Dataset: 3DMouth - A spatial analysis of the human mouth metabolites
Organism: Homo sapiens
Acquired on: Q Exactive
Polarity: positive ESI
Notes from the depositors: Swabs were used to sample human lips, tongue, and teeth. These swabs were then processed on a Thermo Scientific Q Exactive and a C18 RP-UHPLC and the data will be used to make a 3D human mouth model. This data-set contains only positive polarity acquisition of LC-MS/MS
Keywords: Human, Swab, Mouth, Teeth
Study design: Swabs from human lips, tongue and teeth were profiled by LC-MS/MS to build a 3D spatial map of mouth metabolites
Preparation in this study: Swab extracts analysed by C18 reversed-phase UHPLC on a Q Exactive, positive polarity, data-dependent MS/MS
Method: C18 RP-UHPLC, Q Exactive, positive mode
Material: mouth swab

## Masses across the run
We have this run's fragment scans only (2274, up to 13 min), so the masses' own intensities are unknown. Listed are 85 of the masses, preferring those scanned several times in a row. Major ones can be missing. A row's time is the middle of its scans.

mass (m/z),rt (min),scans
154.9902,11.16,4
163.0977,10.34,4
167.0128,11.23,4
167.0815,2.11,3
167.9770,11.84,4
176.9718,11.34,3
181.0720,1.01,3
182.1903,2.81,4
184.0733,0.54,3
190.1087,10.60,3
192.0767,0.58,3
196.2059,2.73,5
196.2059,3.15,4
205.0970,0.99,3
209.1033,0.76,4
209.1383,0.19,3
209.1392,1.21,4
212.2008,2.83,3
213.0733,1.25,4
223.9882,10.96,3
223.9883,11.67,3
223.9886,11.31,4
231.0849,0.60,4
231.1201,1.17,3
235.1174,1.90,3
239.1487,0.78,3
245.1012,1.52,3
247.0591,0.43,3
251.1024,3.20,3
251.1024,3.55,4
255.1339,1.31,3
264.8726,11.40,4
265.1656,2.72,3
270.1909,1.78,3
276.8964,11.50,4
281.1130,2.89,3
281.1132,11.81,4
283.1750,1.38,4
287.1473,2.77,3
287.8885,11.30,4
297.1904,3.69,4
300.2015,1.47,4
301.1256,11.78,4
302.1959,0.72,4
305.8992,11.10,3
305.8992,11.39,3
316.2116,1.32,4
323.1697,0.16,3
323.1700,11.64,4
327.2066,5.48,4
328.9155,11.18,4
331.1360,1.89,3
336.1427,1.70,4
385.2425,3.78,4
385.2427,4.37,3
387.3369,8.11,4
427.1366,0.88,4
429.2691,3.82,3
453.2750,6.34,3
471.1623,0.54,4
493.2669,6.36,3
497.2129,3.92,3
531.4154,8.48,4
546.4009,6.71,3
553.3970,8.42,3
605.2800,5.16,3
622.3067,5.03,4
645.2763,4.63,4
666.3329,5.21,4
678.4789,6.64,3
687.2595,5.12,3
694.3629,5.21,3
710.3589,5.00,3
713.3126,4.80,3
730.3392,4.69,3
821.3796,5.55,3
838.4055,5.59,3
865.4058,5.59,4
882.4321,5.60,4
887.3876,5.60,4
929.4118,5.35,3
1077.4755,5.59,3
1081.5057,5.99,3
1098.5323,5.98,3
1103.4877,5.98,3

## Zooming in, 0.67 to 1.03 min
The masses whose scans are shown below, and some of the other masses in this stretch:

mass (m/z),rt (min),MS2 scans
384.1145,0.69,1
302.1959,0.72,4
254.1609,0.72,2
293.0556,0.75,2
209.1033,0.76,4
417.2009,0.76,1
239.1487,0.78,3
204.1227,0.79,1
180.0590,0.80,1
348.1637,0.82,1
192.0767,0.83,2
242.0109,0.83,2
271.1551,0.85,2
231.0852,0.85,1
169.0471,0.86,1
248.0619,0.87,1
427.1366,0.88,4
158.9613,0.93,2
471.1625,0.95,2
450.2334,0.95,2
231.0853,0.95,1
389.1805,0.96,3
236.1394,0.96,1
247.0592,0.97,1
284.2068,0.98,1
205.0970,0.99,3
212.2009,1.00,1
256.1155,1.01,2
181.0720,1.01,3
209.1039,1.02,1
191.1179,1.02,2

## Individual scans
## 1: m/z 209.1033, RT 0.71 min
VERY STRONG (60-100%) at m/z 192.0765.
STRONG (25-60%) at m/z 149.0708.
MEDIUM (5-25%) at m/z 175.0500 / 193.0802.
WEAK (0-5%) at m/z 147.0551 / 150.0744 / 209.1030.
Composition C9H13N4O2+; not identified further.
Peak formulas, by exact mass:
209.1030: C9H13N4O2+ precursor
192.0765: C9H10N3O2+ (NH3 lost)
149.0708: C8H9N2O+ (CH4N2O lost)

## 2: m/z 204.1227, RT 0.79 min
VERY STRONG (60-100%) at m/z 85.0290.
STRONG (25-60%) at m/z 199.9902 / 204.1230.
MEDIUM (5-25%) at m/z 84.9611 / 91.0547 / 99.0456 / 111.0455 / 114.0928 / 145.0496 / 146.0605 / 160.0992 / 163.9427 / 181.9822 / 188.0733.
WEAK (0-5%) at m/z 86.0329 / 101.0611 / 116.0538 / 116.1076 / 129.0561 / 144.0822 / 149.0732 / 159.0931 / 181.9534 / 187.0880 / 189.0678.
Composition C9H18NO4+; not identified further. This scan alone may not settle the call.
Peak formulas, by exact mass:
204.1230: C9H18NO4+ precursor
145.0496: C6H9O4+ (C3H9N lost)
91.0547: C7H7+
85.0290: C4H5O2+ (C5H13NO2 lost)

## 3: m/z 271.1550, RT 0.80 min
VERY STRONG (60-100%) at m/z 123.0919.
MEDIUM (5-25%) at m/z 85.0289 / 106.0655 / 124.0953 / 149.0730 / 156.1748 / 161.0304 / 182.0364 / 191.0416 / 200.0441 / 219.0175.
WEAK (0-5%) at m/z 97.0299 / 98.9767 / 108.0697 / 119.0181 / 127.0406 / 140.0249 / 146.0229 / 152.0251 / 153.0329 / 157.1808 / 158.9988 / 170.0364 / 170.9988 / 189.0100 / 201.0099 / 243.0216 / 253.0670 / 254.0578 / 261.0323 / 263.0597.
Ion formula probably C15H19N4O+.
Ranked candidates for C15H18N4O [M+H]+:
1,3-bis(5-amino-2-methylphenyl)urea, Cc1ccc(N)cc1NC(=O)Nc1cc(N)ccc1C 16%
1,3-bis(3-amino-4-methylphenyl)urea, Cc1ccc(NC(=O)Nc2ccc(C)c(N)c2)cc1N 6%
none of these 78%
Peak formulas, by exact mass:
123.0919: C7H11N2+ (C8H8N2O lost)
106.0655: C7H8N+ (C8H11N3O lost)

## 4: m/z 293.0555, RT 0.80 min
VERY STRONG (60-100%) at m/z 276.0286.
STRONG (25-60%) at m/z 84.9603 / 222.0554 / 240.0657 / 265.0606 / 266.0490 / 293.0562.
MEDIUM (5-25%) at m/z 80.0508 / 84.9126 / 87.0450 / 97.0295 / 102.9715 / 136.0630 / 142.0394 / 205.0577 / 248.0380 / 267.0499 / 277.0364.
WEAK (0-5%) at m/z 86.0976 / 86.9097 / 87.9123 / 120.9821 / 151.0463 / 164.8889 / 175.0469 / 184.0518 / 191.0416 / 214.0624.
Reads as iron adduct ion (FeC10H18N2O3Na+).

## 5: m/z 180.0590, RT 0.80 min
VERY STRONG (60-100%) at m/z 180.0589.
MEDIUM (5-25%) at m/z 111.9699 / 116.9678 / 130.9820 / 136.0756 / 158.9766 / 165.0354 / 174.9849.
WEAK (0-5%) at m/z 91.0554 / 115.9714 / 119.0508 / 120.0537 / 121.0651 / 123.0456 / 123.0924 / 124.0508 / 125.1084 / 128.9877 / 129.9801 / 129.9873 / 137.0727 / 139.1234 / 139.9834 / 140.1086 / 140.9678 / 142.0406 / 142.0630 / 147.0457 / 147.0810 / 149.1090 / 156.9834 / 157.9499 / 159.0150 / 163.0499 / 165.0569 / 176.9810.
Formula: undetermined. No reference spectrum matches.

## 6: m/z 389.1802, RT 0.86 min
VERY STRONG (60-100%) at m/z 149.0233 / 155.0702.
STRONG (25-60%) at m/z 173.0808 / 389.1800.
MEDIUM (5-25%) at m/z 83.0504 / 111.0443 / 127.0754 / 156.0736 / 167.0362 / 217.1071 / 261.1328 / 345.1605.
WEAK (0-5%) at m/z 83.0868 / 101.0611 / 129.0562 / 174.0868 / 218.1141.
Tentatively 1,4,7,14,17-pentaoxacyclotricosane-8,13,18,23-tetrone, O=C1CCCCC(=O)OCCOC(=O)CCCCC(=O)OCCOCCO1 (C18H28O9, [M+H]+).
Ranked candidates for C18H28O9 [M+H]+:
1,4,7,14,17-pentaoxacyclotricosane-8,13,18,23-tetrone, O=C1CCCCC(=O)OCCOC(=O)CCCCC(=O)OCCOCCO1 65%
none of these 35%
Peak formulas, by exact mass:
389.1800: C18H29O9+ precursor
261.1328: C12H21O6+ (C6H8O3 lost)
217.1071: C10H17O5+ (C8H12O4 lost)
149.0233: C8H5O3+
127.0754: C7H11O2+
111.0443: C6H7O2+

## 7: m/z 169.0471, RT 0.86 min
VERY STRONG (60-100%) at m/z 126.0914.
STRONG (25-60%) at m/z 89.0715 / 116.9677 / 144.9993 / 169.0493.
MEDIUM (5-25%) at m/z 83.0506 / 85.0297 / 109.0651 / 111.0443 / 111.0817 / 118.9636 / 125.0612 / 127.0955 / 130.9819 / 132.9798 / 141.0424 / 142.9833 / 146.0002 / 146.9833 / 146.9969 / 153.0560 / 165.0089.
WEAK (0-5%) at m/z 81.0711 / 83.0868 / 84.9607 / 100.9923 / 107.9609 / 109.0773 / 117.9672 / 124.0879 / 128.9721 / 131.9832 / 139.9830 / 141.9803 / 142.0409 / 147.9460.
Ion formula probably C6H10NaO4+. This scan alone may not settle the call. Some main peaks are unassigned, so the spectrum may be mixed.

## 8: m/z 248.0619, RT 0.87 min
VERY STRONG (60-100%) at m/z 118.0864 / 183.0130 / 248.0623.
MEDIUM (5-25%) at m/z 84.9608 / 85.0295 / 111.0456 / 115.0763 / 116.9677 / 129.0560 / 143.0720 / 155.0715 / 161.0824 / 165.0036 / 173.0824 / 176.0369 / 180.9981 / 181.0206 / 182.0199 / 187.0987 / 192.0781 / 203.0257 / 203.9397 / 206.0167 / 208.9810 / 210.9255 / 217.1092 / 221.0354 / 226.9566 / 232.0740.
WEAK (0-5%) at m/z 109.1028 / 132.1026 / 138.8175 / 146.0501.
Formula: undetermined. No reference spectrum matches.

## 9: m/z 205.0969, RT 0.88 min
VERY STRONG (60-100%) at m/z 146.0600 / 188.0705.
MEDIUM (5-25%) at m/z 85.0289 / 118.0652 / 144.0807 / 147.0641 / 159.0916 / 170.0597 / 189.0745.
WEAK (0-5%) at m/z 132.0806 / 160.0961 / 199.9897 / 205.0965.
Level 2: Tryptophan | C11H12N2O2 | [M+H]+ | NC(Cc1c[nH]c2ccccc12)C(=O)O Alternative with the same formula: O=C(O)CNCc1c[nH]c2ccccc12.
Peak formulas, by exact mass:
205.0965: C11H13N2O2+ precursor
188.0705: C11H10NO2+ (NH3 lost)
170.0597: C11H8NO+ (H2O + NH3 lost)
159.0916: C10H11N2+ (CH2O2 lost)
146.0600: C9H8NO+ (C2H5NO lost)
144.0807: C10H10N+ (CH3NO2 lost)
132.0806: C9H10N+ (C2H3NO2 lost)
118.0652: C8H8N+ (C3H5NO2 lost)

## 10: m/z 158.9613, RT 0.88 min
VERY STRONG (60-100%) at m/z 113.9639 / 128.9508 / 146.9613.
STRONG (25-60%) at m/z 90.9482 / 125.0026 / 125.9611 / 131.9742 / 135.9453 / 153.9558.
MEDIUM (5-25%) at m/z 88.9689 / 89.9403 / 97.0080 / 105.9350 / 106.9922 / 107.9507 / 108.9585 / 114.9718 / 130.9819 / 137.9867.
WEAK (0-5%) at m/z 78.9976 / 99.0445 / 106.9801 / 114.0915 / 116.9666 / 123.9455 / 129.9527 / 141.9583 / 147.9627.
Likely salt cluster ion.

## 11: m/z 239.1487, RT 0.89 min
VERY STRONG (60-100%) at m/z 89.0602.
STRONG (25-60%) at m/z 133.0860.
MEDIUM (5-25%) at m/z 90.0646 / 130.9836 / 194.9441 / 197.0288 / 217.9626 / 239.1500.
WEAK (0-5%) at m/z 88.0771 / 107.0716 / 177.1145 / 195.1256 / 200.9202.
[M+H]+ of C10H22O6, probably pentaethylene glycol, OCCOCCOCCOCCOCCO. Likely class: Organooxygen compounds.
Ranked candidates for C10H22O6 [M+H]+:
pentaethylene glycol, OCCOCCOCCOCCOCCO 75%
none of these 25%
Peak formulas, by exact mass:
239.1500: C10H23O6+ precursor
89.0602: C4H9O2+ (piece *CCOCCO)

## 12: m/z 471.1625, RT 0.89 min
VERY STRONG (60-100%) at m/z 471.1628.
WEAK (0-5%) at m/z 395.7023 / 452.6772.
Composition C20H32KO10+; not identified further. Another ion of the same compound would help confirm this.

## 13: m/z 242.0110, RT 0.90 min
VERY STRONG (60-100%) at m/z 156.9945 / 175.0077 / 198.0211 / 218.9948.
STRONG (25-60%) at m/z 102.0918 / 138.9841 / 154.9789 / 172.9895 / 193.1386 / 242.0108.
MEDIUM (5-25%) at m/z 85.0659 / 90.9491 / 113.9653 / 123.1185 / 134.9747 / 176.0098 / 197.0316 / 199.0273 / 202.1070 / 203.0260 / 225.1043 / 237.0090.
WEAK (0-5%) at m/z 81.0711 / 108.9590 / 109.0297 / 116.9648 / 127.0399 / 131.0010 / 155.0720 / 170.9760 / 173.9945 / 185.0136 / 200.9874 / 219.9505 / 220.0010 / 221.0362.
Reads as iron adduct ion (FeC8H12NO4+).

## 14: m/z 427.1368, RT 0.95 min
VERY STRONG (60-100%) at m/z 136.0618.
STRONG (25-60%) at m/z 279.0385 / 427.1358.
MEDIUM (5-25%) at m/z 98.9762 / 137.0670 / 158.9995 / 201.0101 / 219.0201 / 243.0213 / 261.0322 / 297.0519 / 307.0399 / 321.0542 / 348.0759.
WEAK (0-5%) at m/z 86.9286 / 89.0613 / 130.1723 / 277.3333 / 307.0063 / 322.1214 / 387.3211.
Ion formula probably C18H28KO9+. Another ion of the same compound would help confirm this. Some main peaks are unassigned, so the spectrum may be mixed.

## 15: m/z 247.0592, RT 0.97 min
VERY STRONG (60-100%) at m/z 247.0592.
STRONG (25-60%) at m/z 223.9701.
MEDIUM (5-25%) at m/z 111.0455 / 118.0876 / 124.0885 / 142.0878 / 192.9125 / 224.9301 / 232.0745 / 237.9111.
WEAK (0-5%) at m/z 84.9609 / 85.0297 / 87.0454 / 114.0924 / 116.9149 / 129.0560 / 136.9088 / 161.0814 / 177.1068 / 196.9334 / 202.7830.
Ion formula probably C9H12KN4O2+. Another ion of the same compound would help confirm this.

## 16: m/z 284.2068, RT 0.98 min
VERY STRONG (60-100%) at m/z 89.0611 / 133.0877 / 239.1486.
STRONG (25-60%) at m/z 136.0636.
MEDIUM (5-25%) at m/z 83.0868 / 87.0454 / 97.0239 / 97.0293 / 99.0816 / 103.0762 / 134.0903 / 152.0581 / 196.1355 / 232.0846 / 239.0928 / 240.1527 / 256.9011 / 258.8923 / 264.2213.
Composition C12H30NO6+; not identified further. This scan alone may not settle the call.

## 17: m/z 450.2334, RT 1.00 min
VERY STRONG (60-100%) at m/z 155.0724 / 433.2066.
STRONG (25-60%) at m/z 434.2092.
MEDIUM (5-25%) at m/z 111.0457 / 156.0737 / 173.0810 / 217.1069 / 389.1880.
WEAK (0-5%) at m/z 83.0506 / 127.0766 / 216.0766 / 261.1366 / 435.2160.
Ion formula probably C20H36NO10+. This scan alone may not settle the call.
Peak formulas, by exact mass:
433.2066: C20H33O10+ (NH3 lost)
217.1069: C10H17O5+

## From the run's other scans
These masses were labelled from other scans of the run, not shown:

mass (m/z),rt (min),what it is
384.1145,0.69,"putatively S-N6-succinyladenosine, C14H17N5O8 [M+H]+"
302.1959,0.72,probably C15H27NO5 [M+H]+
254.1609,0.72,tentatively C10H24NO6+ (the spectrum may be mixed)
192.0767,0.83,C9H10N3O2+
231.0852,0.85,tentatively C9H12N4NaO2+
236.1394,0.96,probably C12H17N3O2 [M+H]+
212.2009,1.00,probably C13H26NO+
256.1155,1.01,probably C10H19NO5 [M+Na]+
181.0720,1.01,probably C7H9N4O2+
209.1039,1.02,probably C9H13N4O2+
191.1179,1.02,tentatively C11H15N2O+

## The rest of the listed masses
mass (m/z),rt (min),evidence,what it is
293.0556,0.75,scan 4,probably an iron adduct ion
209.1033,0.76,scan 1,C9H13N4O2+
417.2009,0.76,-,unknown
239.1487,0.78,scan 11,"likely pentaethylene glycol, C10H22O6 [M+H]+, usually a lab contaminant"
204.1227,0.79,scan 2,probably C9H18NO4+
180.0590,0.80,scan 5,unknown
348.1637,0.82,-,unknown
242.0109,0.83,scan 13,probably an iron adduct ion
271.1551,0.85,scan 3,tentatively C15H19N4O+
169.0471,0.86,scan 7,tentatively C6H10NaO4+ (the spectrum may be mixed)
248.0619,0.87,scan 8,unknown
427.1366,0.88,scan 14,tentatively C18H28KO9+ (the spectrum may be mixed)
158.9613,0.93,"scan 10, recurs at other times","probably a salt cluster ion (perhaps background, or a peak's tail)"
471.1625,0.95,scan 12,probably C20H32KO10+
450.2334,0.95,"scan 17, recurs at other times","tentatively C20H36NO10+ (perhaps background, or a peak's tail)"
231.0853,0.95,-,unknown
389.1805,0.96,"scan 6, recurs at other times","tentatively 1,4,7,14,17-pentaoxacyclotricosane-8,13,18,23-tetrone, C18H28O9 [M+H]+, usually a lab contaminant (perhaps background, or a peak's tail)"
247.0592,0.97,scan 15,tentatively C9H12KN4O2+
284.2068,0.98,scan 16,probably C12H30NO6+
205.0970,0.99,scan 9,"putatively Tryptophan or an isomer, C11H12N2O2 [M+H]+"